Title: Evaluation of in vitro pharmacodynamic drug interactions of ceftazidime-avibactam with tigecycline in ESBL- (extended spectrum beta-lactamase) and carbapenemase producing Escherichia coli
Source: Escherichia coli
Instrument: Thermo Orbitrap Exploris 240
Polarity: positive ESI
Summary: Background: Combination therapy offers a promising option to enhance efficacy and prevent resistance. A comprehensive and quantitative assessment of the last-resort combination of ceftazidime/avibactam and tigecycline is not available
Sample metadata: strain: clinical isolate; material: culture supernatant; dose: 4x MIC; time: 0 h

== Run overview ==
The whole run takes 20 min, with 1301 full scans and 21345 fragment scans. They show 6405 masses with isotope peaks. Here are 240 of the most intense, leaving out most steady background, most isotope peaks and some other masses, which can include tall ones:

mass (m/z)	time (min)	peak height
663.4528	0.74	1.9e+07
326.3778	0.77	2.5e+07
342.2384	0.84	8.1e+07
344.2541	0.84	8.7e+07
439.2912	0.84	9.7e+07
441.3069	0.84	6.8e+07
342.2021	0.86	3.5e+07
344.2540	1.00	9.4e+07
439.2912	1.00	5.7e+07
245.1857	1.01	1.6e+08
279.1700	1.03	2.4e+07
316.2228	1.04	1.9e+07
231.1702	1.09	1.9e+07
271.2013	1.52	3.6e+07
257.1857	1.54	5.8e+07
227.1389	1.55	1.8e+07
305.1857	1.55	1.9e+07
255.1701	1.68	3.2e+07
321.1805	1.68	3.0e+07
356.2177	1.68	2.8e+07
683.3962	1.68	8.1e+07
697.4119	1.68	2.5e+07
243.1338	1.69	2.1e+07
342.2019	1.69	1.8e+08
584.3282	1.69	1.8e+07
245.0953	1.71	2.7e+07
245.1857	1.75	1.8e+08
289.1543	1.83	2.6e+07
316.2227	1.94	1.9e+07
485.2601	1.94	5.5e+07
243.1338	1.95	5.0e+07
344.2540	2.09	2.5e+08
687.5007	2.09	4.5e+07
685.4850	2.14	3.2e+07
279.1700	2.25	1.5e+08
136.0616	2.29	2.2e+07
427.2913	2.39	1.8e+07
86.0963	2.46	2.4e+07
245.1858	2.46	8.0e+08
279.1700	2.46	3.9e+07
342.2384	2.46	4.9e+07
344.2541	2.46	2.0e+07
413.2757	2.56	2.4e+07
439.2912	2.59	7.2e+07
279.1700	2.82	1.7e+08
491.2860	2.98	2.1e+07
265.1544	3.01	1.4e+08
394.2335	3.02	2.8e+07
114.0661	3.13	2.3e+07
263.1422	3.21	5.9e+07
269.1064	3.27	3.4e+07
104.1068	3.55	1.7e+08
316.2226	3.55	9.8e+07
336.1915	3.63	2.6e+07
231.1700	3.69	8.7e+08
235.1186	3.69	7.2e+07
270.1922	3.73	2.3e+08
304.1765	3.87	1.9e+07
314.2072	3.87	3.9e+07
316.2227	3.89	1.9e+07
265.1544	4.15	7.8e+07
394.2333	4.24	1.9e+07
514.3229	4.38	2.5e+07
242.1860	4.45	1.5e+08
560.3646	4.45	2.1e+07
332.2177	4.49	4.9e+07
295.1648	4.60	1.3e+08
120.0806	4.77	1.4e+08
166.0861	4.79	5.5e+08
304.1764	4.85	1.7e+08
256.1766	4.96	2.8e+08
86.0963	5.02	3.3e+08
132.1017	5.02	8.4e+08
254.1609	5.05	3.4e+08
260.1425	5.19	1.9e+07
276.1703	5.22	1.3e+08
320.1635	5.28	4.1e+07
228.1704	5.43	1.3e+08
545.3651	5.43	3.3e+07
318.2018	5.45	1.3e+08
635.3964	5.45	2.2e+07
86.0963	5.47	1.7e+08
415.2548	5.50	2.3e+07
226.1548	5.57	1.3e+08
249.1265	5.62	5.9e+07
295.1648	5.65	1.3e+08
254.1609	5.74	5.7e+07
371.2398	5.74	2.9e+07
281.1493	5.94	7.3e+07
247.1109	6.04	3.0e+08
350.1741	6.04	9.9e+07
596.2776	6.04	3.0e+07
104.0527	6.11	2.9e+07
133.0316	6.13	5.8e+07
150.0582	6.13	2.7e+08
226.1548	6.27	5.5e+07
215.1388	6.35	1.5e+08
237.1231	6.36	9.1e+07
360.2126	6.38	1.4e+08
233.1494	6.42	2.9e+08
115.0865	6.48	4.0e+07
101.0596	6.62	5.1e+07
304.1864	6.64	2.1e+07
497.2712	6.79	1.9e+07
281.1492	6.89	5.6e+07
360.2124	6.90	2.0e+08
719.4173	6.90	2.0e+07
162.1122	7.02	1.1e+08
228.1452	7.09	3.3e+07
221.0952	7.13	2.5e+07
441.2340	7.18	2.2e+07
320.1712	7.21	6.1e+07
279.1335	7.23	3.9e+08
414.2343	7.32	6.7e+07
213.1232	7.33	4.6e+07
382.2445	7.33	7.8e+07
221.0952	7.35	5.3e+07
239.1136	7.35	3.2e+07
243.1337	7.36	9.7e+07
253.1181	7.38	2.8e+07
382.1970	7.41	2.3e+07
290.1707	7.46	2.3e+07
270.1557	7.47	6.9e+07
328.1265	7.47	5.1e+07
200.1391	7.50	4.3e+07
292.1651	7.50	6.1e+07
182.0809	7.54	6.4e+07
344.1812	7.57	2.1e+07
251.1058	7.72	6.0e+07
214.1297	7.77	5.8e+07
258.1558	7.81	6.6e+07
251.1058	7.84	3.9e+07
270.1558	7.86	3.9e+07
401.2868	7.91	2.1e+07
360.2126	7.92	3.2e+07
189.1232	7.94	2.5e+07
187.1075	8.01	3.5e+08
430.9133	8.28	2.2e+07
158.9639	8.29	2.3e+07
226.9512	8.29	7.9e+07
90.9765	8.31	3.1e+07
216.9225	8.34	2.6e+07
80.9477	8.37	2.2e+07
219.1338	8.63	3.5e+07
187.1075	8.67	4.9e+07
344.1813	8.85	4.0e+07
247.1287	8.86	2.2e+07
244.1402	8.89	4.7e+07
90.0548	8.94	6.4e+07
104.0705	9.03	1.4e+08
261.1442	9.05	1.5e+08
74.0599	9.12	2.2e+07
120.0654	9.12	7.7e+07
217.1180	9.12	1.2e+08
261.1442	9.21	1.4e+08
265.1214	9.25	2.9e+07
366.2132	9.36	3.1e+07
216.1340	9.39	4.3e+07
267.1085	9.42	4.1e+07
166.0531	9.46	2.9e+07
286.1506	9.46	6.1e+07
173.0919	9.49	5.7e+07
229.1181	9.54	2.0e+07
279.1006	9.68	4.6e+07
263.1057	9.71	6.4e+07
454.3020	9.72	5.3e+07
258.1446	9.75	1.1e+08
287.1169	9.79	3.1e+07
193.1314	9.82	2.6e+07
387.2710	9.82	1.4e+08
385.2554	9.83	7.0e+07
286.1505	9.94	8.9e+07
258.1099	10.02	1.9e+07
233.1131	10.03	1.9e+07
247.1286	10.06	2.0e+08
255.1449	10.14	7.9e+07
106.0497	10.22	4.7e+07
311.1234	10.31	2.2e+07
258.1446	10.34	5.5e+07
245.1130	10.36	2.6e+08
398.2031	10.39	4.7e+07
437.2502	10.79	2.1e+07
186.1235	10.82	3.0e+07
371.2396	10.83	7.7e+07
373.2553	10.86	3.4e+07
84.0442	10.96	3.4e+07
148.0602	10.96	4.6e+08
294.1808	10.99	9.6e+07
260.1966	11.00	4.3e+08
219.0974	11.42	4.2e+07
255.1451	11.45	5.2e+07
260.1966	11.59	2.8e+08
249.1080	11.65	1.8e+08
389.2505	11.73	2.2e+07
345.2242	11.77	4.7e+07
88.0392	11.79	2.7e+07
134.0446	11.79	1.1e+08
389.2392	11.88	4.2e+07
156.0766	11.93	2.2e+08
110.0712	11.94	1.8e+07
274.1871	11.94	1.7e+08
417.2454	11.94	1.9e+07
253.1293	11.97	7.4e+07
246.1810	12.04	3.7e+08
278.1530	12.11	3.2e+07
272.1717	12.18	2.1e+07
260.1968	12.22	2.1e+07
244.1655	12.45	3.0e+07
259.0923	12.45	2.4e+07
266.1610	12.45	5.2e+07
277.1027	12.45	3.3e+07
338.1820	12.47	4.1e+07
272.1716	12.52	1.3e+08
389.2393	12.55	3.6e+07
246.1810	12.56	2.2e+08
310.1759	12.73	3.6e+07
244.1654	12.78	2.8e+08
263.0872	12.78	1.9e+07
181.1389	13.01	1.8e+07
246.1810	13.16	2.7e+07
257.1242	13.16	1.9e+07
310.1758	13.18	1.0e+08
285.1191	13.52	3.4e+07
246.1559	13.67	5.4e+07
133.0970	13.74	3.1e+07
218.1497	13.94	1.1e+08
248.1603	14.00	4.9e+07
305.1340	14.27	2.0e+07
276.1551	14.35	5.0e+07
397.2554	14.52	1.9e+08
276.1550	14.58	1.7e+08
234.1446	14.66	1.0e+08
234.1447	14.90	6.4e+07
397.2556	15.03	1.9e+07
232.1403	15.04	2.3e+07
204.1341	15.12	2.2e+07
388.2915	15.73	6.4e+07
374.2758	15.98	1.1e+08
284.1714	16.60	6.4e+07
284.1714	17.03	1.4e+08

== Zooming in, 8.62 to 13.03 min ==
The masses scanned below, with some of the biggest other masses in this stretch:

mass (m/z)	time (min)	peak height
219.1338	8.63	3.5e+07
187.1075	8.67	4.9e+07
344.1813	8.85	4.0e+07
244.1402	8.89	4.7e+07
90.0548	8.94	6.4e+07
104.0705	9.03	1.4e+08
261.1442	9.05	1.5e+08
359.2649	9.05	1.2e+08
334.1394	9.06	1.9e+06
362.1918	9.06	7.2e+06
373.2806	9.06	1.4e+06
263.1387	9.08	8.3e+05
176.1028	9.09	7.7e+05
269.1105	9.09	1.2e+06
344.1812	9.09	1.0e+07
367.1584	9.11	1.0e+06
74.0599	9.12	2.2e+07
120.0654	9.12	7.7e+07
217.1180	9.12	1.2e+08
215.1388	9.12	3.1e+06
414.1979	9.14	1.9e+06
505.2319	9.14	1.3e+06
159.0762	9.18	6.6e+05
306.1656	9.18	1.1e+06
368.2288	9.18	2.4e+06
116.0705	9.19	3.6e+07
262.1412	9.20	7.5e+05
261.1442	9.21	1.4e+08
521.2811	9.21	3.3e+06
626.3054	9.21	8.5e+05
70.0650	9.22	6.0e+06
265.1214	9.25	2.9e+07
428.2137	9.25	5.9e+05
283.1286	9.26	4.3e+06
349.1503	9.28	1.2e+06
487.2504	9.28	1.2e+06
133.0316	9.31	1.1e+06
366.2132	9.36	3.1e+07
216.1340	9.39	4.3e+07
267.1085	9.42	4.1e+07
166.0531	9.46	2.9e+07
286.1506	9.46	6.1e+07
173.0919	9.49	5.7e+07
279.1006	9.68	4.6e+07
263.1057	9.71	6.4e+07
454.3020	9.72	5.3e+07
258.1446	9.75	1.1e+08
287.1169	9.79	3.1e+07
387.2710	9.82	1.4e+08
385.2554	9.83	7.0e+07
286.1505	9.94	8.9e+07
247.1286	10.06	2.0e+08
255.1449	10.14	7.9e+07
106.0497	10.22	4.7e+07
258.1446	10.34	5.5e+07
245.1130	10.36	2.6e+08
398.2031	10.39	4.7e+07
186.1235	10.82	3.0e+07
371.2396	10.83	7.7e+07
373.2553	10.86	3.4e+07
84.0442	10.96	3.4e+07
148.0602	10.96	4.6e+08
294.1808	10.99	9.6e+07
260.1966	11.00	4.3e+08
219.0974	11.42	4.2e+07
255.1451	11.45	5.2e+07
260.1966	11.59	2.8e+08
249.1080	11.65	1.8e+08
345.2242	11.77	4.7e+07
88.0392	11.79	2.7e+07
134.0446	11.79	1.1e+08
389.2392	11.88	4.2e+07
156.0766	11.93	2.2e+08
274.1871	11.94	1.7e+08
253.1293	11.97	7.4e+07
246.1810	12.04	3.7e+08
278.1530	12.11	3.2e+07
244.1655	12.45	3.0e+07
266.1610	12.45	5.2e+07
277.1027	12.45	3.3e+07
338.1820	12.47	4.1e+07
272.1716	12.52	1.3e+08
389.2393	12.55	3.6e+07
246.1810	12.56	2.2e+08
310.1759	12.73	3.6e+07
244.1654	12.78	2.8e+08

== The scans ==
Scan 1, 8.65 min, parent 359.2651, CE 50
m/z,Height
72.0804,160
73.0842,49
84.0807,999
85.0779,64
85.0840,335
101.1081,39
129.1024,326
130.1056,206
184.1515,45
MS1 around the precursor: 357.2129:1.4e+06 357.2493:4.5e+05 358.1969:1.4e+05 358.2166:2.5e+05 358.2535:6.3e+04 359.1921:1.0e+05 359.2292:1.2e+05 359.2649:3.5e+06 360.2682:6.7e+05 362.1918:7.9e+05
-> C17H35N4O4+; most likely C17H34N4O4 as [M+H]+. No structure assigned. (p = 0.99).
Assigned peaks:
  129.1024 C6H13N2O+
  84.0807 C5H10N+
  72.0804 C4H10N+

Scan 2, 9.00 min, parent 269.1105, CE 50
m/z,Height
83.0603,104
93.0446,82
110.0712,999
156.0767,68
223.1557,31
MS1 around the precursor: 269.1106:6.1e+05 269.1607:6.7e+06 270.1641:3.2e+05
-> Composition C10H18N2NaO5+; not identified further. This ion alone may not settle the call. The spectrum may be mixed.

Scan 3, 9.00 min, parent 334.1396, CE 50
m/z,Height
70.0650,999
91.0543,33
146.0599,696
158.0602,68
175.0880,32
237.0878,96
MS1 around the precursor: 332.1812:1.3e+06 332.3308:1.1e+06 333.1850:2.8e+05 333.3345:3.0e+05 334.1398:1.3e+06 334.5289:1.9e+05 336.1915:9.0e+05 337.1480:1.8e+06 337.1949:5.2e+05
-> C16H20N3O5+; most likely C16H19N3O5 as [M+H]+. No structure assigned. (p = 0.87).
Assigned peaks:
  237.0878 C11H13N2O4+ loss of C5H7NO
  158.0602 C10H8NO+
  146.0599 C9H8NO+
  70.0650 C4H8N+
Candidates for C16H19N3O5 [M+H]+, with the chance of each:
  O=C(O)C(CC1(O)C(=O)Nc2ccccc21)NC(=O)C1CCCN1 (in silico) 16%
  other 84%

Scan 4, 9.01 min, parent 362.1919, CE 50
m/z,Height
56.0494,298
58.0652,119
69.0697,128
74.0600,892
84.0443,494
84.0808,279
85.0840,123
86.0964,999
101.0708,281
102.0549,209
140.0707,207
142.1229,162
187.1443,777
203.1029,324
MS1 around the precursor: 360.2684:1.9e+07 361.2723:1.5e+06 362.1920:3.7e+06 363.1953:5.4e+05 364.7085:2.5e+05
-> [M+H]+ of C15H27N3O7; a weak lead is Thr-Glu-Ile, CCC(C)C(NC(=O)C(CCC(=O)O)NC(=O)C(N)C(C)O)C(=O)O or something close to it. (p = 0.51).
Assigned peaks:
  203.1029 C8H15N2O4+
  187.1443 C9H19N2O2+
  142.1229 C8H16NO+
  140.0707 C7H10NO2+
  102.0549 C4H8NO2+
  101.0708 C4H9N2O+
  86.0964 C5H12N+
  84.0808 C5H10N+
  84.0443 C4H6NO+
  74.0600 C3H8NO+
  69.0697 C5H9+
  58.0652 C3H8N+
  56.0494 C3H6N+
Candidates for C15H27N3O7 [M+H]+, with the chance of each:
  Thr-Glu-Ile, CCC(C)C(NC(=O)C(CCC(=O)O)NC(=O)C(N)C(C)O)C(=O)O 17%
  Thr-Ile-Glu, CCC(C)C(NC(=O)C(N)C(C)O)C(=O)NC(CCC(=O)O)C(=O)O 3%
  other 80%

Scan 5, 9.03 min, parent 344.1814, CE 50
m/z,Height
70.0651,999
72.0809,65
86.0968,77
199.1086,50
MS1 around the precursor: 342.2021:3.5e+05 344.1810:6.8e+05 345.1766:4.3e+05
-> Likely Pro-Val-Glu, CC(C)C(NC(=O)C1CCCN1)C(=O)NC(CCC(=O)O)C(=O)O or a close isomer (C15H25N3O6, [M+H]+). (p = 0.72).
Assigned peaks:
  86.0968 C5H12N+
  72.0809 C4H10N+
  70.0651 C4H8N+

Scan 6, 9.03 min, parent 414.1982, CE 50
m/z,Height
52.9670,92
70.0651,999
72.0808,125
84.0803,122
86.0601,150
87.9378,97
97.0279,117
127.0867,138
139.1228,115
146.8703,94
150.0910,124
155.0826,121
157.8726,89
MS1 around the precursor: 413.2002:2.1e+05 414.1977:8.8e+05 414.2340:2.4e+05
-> C17H28N5O7+; most likely C17H27N5O7 as [M+H]+. No structure assigned. This scan alone may not settle the call. (p = 0.93).
Assigned peaks:
  150.0910 C9H12NO+
  139.1228 C8H15N2+
  127.0867 C6H11N2O+
  97.0279 C5H5O2+
  86.0601 C4H8NO+
  84.0803 C5H10N+
  72.0808 C4H10N+
  70.0651 C4H8N+

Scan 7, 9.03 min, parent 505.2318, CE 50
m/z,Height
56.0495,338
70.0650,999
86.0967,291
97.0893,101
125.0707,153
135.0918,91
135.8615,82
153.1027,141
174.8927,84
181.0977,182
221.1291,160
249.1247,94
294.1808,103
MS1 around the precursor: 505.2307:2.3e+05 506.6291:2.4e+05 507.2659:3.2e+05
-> Ion formula probably C21H37N4O8S+. (p = 0.68).
Assigned peaks:
  294.1808 C15H24N3O3+
  221.1291 C12H17N2O2+
  181.0977 C9H13N2O2+
  153.1027 C8H13N2O+
  135.0918 C8H11N2+
  125.0707 C6H9N2O+
  86.0967 C5H12N+
  70.0650 C4H8N+
  56.0495 C3H6N+

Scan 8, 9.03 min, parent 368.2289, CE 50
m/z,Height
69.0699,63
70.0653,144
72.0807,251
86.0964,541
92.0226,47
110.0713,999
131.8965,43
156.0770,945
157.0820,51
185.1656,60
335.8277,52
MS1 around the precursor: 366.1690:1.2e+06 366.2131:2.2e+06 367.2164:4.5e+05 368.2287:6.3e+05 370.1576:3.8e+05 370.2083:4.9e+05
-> C17H30N5O4+; most likely C17H29N5O4 as [M+H]+. No structure assigned. (p = 0.99).
Assigned peaks:
  185.1656 C10H21N2O+
  156.0770 C6H10N3O2+
  110.0713 C5H8N3+
  86.0964 C5H12N+
  72.0807 C4H10N+
  70.0653 C4H8N+
  69.0699 C5H9+

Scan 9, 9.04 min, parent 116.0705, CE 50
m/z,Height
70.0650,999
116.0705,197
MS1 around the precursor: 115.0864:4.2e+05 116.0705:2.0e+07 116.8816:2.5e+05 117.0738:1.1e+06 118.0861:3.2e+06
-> C5H10NO2+; most likely C5H9NO2 as [M+H]+. No structure assigned. This scan alone may not settle the call. (p = 0.83).
Assigned peaks:
  116.0705 C5H10NO2+ precursor
  70.0650 C4H8N+ loss of CH2O2
Candidates for C5H9NO2 [M+H]+, with the chance of each:
  Proline, O=C(O)C1CCCN1 33%
  other 67%

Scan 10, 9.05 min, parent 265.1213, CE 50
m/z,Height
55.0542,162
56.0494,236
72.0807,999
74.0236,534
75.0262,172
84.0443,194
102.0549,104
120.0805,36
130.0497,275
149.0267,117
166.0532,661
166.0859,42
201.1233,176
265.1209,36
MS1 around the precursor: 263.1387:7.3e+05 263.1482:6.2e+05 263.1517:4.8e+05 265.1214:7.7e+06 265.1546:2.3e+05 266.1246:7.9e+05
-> [M+H]+ of C10H20N2O4S; a weak lead is CC(C)C(N)C(=O)NC(CC[S+](C)[O-])C(=O)O or something close to it. (p = 0.65).
Assigned peaks:
  265.1209 C10H21N2O4S+ precursor
  201.1233 C9H17N2O3+ loss of CH4OS
  166.0859 C9H12NO2+
  166.0532 C5H12NO3S+ loss of C5H9NO
  149.0267 C5H9O3S+
  130.0497 C5H8NO3+
  102.0549 C4H8NO2+
  84.0443 C4H6NO+
  74.0236 C2H4NO2+
  72.0807 C4H10N+
  56.0494 C3H6N+
  55.0542 C4H7+

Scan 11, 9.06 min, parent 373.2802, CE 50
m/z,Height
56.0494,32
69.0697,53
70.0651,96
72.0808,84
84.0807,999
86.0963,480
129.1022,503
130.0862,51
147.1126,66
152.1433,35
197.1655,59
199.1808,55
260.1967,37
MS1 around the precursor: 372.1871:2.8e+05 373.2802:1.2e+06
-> [M+H]+ of C18H36N4O4; a weak lead is Leu-Lys-Leu, CC(C)CC(N)C(=O)NC(CCCCN)C(=O)NC(CC(C)C)C(=O)O or something close to it. (p = 0.52).
Assigned peaks:
  199.1808 C11H23N2O+
  197.1655 C11H21N2O+
  147.1126 C6H15N2O2+
  130.0862 C6H12NO2+
  129.1022 C6H13N2O+
  86.0963 C5H12N+
  84.0807 C5H10N+
  72.0808 C4H10N+
  70.0651 C4H8N+
  69.0697 C5H9+

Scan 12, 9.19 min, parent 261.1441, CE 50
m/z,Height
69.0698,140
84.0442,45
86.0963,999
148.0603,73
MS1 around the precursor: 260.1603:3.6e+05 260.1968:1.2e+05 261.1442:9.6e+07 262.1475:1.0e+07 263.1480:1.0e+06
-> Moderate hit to Leu-Glu, CC(C)CC(N)C(=O)NC(CCC(=O)O)C(=O)O; C11H20N2O5 as [M+H]+. The formula is firmer than the structure. The isomer Isoleucylglutamate (CCC(C)C(N)C(=O)NC(CCC(=O)O)C(=O)O) fits about as well.
Assigned peaks:
  148.0603 C5H10NO4+
  86.0963 C5H12N+
  84.0442 C4H6NO+
  69.0698 C5H9+

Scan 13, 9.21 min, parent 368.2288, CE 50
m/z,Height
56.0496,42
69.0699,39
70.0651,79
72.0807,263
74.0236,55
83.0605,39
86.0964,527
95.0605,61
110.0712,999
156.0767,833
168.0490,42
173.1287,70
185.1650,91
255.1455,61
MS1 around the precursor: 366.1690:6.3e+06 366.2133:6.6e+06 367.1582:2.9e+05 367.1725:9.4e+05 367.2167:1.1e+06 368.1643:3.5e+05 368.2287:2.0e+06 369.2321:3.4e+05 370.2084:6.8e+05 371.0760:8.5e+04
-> C17H30N5O4+; most likely C17H29N5O4 as [M+H]+. No structure assigned. (p = 1.00). Likely class: Polypeptides.
Assigned peaks:
  255.1455 C11H19N4O3+
  185.1650 C10H21N2O+
  173.1287 C8H17N2O2+
  156.0767 C6H10N3O2+
  110.0712 C5H8N3+
  95.0605 C5H7N2+
  86.0964 C5H12N+
  74.0236 C2H4NO2+
  72.0807 C4H10N+
  70.0651 C4H8N+
  56.0496 C3H6N+

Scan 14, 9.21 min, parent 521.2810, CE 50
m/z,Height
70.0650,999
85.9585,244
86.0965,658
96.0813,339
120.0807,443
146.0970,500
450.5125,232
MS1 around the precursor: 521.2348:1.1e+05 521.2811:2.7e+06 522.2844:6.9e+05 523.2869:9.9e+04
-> Comes out with scan 12, and the two masses fit one molecule, C11H20N2O5, as [M+H]+ there and [2M+H]+ here. [2M+H]+ of C11H20N2O5; a weak lead is Leu-Glu, CC(C)CC(N)C(=O)NC(CCC(=O)O)C(=O)O or something close to it. This ion alone may not settle the call. (p = 0.67).
Assigned peaks:
  146.0970 C10H12N+
  120.0807 C8H10N+
  96.0813 C6H10N+
  86.0965 C5H12N+
  70.0650 C4H8N+

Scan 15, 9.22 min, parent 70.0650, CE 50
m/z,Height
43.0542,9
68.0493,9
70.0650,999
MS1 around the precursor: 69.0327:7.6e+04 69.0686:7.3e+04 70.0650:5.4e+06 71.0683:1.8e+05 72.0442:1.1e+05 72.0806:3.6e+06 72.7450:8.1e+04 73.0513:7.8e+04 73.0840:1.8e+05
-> Composition C4H8N+; not identified further. (p = 0.99).
Assigned peaks:
  70.0650 C4H8N+ precursor
  43.0542 C3H7+ loss of HCN

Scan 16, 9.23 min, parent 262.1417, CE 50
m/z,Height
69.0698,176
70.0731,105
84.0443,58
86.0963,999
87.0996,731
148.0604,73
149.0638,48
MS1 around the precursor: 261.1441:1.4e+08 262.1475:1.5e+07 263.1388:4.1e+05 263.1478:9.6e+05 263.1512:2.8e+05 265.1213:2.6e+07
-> By mass alone: 86.0963 C5H12N+, 84.0443 C4H6NO+, 69.0698 C5H9+. Possible markers: 86.0963 (leucine or isoleucine immonium). Formula: undetermined. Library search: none. The spectrum may be mixed.

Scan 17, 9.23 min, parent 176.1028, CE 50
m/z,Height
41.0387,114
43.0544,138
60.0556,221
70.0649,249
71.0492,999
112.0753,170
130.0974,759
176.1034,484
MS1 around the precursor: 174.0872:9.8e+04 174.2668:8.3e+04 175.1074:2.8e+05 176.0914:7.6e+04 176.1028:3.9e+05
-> Tentatively 5-Guanidino-2-hydroxypentanoic acid, N=C(N)NCCCC(O)C(=O)O (C6H13N3O3, [M+H]+). (p = 0.61).
Assigned peaks:
  176.1034 C6H14N3O3+ precursor
  130.0974 C5H12N3O+ loss of CH2O2
  71.0492 C4H7O+
  70.0649 C4H8N+
  43.0544 C3H7+
  41.0387 C3H5+
Candidates for C6H13N3O3 [M+H]+, with the chance of each:
  5-Guanidino-2-hydroxypentanoic acid, N=C(N)NCCCC(O)C(=O)O 61%
  other 39%

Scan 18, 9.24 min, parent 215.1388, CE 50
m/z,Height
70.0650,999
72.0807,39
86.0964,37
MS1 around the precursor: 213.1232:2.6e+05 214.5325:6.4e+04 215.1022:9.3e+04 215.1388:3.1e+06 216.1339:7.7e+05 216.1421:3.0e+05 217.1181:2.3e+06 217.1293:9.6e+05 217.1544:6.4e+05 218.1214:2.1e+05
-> Likely H-Pro-Val-OH, CC(C)C(NC(=O)C1CCCN1)C(=O)O or a close isomer (C10H18N2O3, [M+H]+). (p = 0.78).
Assigned peaks:
  70.0650 C4H8N+

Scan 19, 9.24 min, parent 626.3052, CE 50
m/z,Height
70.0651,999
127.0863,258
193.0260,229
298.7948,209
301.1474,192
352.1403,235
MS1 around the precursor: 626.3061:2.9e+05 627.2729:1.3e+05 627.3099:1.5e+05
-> By mass alone: 127.0863 C6H11N2O+, 70.0651 C4H8N+. Possible markers: 70.0651 (proline immonium). Formula: undetermined. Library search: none.

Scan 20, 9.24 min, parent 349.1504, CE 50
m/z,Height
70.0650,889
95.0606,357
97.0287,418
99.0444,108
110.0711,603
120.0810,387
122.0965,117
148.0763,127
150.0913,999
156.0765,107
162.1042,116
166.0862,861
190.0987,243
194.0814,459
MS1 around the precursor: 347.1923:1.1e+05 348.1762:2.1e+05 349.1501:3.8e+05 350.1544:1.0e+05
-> Ion formula probably C16H21N4O5+. (p = 0.86). Likely class: Carboxylic acids and derivatives.
Assigned peaks:
  194.0814 C10H12NO3+
  190.0987 C12H14O2+•
  166.0862 C9H12NO2+
  162.1042 C11H14O+•
  156.0765 C6H10N3O2+
  150.0913 C9H12NO+
  148.0763 C9H10NO+
  122.0965 C8H12N+
  120.0810 C8H10N+
  110.0711 C5H8N3+
  99.0444 C5H7O2+
  97.0287 C5H5O2+
  95.0606 C5H7N2+
  70.0650 C4H8N+

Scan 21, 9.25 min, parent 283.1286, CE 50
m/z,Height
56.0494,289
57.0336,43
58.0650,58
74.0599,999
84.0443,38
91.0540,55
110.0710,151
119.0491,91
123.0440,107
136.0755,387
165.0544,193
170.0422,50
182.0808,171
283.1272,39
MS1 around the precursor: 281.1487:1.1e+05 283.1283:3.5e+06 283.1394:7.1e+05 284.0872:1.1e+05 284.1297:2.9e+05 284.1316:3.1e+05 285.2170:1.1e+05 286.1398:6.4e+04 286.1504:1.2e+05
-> Likely Thr-Tyr, CC(O)C(N)C(=O)NC(Cc1ccc(O)cc1)C(=O)O or a close isomer (C13H18N2O5, [M+H]+). (p = 0.74). Likely class: Carboxylic acids and derivatives.
Assigned peaks:
  283.1272 C13H19N2O5+ precursor
  182.0808 C9H12NO3+
  165.0544 C9H9O3+
  136.0755 C8H10NO+
  123.0440 C7H7O2+
  119.0491 C8H7O+
  91.0540 C7H7+
  74.0599 C3H8NO+
  58.0650 C3H8N+
  57.0336 C3H5O+
  56.0494 C3H6N+

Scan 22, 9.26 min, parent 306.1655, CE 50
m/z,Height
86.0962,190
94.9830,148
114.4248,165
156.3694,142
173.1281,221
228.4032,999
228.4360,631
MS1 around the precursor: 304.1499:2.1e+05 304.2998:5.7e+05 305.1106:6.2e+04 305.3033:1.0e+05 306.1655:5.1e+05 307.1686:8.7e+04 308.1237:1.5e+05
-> Composition C12H24N3O6+; not identified further. This scan alone may not settle the call. Much of the strong signal is not assigned to this ion.

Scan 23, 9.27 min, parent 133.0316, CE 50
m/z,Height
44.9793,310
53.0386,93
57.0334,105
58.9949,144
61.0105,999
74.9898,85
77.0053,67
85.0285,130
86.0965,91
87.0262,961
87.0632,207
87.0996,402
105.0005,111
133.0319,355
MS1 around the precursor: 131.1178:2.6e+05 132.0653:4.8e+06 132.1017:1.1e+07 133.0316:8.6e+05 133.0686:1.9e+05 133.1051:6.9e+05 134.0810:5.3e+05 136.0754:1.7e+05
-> C5H9O2S+; most likely C5H8O2S as [M+H]+. No structure assigned. (p = 0.72) The spectrum may be mixed.
Assigned peaks:
  133.0319 C5H9O2S+ precursor
  105.0005 C3H5O2S+ loss of C2H4
  87.0262 C4H7S+ loss of CH2O2
  85.0285 C4H5O2+ loss of CH4S
  77.0053 C2H5OS+ loss of C3H4O
  74.9898 C2H3OS+ loss of C3H6O
  61.0105 C2H5S+ loss of C3H4O2
  58.9949 C2H3S+ loss of C3H6O2
  57.0334 C3H5O+ loss of C2H4OS
  53.0386 C4H5+ loss of CH4O2S
  44.9793 CHS+ loss of C4H8O2
Candidates for C5H8O2S [M+H]+, with the chance of each:
  3-methylsulfanyloxolan-2-one, CSC1CCOC1=O 19%
  other 81%

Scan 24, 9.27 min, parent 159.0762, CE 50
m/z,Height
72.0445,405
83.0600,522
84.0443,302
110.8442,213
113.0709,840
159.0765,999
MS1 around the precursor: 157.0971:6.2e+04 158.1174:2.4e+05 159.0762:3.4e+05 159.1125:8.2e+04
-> Likely 5-hydroxyectoine, CC1=NC(C(=O)O)C(O)CN1 or a close isomer (C6H10N2O3, [M+H]+). (p = 0.82).
Assigned peaks:
  159.0765 C6H11N2O3+ precursor
  113.0709 C5H9N2O+ loss of CH2O2
  84.0443 C4H6NO+ loss of C2H5NO2
  83.0600 C4H7N2+ loss of C2H4O3
  72.0445 C3H6NO+ loss of C3H5NO2
Candidates for C6H10N2O3 [M+H]+, with the chance of each:
  5-hydroxyectoine, CC1=NC(C(=O)O)C(O)CN1 29%
  5-hydroxy-2-methylidene-1,3-diazinane-4-carboxylic acid, C=C1NCC(O)C(C(=O)O)N1 5%
  other 66%

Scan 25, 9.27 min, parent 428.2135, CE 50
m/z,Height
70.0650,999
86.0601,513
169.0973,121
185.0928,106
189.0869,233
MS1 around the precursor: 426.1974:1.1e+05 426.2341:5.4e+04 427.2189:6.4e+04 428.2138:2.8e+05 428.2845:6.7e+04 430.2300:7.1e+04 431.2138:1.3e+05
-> C18H30N5O7+; most likely C18H29N5O7 as [M+H]+. No structure assigned. This scan alone may not settle the call. (p = 0.84).
Assigned peaks:
  189.0869 C7H13N2O4+
  185.0928 C8H13N2O3+
  169.0973 C8H13N2O2+
  86.0601 C4H8NO+
  70.0650 C4H8N+

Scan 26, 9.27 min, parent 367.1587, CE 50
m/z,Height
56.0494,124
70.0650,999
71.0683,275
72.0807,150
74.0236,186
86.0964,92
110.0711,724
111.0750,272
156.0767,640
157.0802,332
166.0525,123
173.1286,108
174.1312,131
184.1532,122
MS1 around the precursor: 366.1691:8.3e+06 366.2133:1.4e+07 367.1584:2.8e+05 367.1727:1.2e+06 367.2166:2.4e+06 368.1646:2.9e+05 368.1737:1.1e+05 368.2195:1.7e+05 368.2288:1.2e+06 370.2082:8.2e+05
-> By mass alone: 173.1286 C8H17N2O2+, 156.0767 C6H10N3O2+, 110.0711 C5H8N3+, 86.0964 C5H12N+, 74.0236 C2H4NO2+, 72.0807 C4H10N+, 70.0650 C4H8N+, 56.0494 C3H6N+. Possible markers: 110.0711 (histidine immonium), 70.0650 (proline immonium). Formula: undetermined. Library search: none. The spectrum may be mixed.

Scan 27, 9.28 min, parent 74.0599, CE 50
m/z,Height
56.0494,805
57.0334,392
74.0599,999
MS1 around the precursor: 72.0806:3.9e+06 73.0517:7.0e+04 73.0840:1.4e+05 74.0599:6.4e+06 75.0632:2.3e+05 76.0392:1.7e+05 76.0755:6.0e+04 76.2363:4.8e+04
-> C3H8NO+; most likely C3H7NO as [M+H]+. No structure assigned. (p = 0.92).
Assigned peaks:
  74.0599 C3H8NO+ precursor
  57.0334 C3H5O+ loss of NH3
  56.0494 C3H6N+ loss of H2O
Candidates for C3H7NO [M+H]+, with the chance of each:
  Aminoacetone, CC(=O)CN 23%
  other 77%

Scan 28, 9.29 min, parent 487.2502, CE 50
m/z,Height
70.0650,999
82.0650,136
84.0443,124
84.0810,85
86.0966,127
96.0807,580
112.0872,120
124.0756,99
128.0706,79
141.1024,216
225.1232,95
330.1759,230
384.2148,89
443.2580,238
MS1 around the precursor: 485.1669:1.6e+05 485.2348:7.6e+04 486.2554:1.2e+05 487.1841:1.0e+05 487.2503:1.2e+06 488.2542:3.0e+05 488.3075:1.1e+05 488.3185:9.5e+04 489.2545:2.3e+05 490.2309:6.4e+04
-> [2M+H]+ of C10H17N3O4; a weak lead is Pro-Gln, NC(=O)CCC(NC(=O)C1CCCN1)C(=O)O or something close to it. This ion alone may not settle the call. (p = 0.57).
Assigned peaks:
  225.1232 C11H17N2O3+
  141.1024 C7H13N2O+
  128.0706 C6H10NO2+
  124.0756 C7H10NO+
  112.0872 C5H10N3+
  96.0807 C6H10N+
  86.0966 C5H12N+
  84.0810 C5H10N+
  84.0443 C4H6NO+
  82.0650 C5H8N+
  70.0650 C4H8N+

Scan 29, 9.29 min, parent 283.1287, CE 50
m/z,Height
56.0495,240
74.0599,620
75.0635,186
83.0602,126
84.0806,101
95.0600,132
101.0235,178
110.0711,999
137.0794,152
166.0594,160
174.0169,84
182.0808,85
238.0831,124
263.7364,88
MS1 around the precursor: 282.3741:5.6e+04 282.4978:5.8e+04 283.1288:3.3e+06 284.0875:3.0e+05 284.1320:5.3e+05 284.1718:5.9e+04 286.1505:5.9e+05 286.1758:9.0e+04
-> Composition C13H19N2O5+; not identified further. This scan alone may not settle the call. (p = 0.98).
Assigned peaks:
  238.0831 C12H14O5+•
  182.0808 C9H12NO3+
  101.0235 C4H5O3+
  95.0600 C5H7N2+
  84.0806 C5H10N+
  83.0602 C4H7N2+
  74.0599 C3H8NO+
  56.0495 C3H6N+

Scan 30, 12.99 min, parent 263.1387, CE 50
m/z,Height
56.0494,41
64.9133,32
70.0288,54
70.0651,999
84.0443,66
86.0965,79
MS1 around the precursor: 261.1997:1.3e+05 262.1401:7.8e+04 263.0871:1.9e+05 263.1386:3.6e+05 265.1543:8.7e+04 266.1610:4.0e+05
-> Composition C14H19N2O3+; not identified further. (p = 0.99).
Assigned peaks:
  86.0965 C5H12N+
  84.0443 C4H6NO+
  70.0651 C4H8N+
  70.0288 C3H4NO+
  56.0494 C3H6N+

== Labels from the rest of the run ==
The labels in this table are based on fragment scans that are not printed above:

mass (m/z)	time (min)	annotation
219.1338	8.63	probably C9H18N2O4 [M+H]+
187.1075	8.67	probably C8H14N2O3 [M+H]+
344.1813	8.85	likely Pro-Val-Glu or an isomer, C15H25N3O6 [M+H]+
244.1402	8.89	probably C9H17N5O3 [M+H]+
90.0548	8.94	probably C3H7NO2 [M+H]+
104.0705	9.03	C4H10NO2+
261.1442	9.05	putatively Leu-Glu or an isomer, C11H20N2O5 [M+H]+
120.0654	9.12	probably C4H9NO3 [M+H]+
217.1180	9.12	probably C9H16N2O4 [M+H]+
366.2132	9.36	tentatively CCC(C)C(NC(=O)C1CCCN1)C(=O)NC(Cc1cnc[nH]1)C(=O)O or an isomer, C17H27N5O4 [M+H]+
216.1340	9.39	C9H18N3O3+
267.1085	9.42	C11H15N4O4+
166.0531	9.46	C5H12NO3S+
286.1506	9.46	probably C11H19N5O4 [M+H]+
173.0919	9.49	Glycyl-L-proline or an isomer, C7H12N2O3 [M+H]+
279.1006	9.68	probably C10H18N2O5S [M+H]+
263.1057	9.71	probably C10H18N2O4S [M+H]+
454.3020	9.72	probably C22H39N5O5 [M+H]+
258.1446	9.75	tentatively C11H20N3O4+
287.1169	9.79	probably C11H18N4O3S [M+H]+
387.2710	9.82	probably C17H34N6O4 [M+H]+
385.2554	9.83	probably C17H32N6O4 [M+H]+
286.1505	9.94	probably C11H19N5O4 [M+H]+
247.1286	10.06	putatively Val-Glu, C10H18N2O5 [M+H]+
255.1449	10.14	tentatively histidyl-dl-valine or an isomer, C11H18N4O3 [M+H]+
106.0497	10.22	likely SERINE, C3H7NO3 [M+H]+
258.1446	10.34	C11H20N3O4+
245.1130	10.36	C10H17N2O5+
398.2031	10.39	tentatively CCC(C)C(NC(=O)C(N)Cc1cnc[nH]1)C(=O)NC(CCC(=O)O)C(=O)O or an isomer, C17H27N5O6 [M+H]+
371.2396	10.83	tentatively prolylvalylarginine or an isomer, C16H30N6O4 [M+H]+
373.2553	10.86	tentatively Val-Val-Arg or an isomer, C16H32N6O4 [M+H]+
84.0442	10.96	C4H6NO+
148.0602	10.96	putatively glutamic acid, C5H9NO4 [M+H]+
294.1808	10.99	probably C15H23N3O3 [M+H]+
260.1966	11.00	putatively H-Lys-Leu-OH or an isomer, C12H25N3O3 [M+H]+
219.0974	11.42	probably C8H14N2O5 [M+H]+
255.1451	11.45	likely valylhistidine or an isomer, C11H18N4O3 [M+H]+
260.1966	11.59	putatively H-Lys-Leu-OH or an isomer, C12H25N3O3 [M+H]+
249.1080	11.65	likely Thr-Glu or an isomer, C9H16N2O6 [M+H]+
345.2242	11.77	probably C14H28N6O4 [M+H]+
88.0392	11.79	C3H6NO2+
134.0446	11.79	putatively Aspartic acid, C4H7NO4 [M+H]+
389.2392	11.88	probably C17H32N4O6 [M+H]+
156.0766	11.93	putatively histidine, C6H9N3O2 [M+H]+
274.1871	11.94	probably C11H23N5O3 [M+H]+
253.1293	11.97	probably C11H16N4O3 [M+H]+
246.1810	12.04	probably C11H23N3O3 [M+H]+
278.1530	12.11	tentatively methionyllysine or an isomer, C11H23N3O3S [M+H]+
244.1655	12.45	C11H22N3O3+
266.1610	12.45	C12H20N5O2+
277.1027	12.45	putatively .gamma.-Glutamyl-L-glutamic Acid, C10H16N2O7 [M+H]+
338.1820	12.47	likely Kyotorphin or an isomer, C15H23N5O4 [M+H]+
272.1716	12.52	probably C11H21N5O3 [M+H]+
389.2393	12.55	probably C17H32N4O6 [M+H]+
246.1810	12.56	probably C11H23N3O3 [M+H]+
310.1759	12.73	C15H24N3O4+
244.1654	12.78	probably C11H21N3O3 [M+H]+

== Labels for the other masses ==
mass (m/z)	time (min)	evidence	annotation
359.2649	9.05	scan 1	probably C17H34N4O4 [M+H]+
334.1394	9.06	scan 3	probably C16H19N3O5 [M+H]+
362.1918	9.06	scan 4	tentatively Thr-Glu-Ile or an isomer, C15H27N3O7 [M+H]+
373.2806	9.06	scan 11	tentatively Leu-Lys-Leu or an isomer, C18H36N4O4 [M+H]+
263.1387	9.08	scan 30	C14H19N2O3+
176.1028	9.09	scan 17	tentatively 5-Guanidino-2-hydroxypentanoic acid, C6H13N3O3 [M+H]+
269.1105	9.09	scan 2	probably C10H18N2NaO5+ (the spectrum may be mixed)
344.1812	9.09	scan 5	likely Pro-Val-Glu or an isomer, C15H25N3O6 [M+H]+
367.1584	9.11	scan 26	no label
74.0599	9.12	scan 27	probably C3H7NO [M+H]+
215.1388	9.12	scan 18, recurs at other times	likely H-Pro-Val-OH or an isomer, C10H18N2O3 [M+H]+ (perhaps background, or a peak's tail)
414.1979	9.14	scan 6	probably C17H27N5O7 [M+H]+
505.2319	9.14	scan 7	tentatively C21H37N4O8S+
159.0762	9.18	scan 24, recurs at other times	likely 5-hydroxyectoine or an isomer, C6H10N2O3 [M+H]+ (perhaps background, or a peak's tail)
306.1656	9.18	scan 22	probably C12H24N3O6+ (the spectrum may be mixed)
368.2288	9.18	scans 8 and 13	probably C17H29N5O4 [M+H]+
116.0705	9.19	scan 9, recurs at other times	probably C5H9NO2 [M+H]+ (perhaps background, or a peak's tail)
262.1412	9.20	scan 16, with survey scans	probably an isotope peak of 261.1442
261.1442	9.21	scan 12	tentatively Leu-Glu or an isomer, C11H20N2O5 [M+H]+
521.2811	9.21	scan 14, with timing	probably [2M+H]+ of the molecule that gives 261.1442 (tentatively Leu-Glu or an isomer)
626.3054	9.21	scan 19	no label
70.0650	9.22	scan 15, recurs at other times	C4H8N+ (perhaps background, or a peak's tail)
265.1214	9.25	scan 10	tentatively CC(C)C(N)C(=O)NC(CC[S+](C)[O-])C(=O)O or an isomer, C10H20N2O4S [M+H]+
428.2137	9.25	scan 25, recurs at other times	probably C18H29N5O7 [M+H]+ (perhaps background, or a peak's tail)
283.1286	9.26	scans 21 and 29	likely Thr-Tyr or an isomer, C13H18N2O5 [M+H]+
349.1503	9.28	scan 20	tentatively C16H21N4O5+
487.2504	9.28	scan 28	tentatively Pro-Gln or an isomer, C10H17N3O4 [2M+H]+
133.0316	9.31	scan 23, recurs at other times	probably C5H8O2S [M+H]+ (the spectrum may be mixed) (perhaps background, or a peak's tail)
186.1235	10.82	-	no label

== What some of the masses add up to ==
- At 9.21 min, 2 masses probably come from one molecule, tentatively Leu-Glu or an isomer (C11H20N2O5): 261.1442 [M+H]+ and 521.2811 [2M+H]+.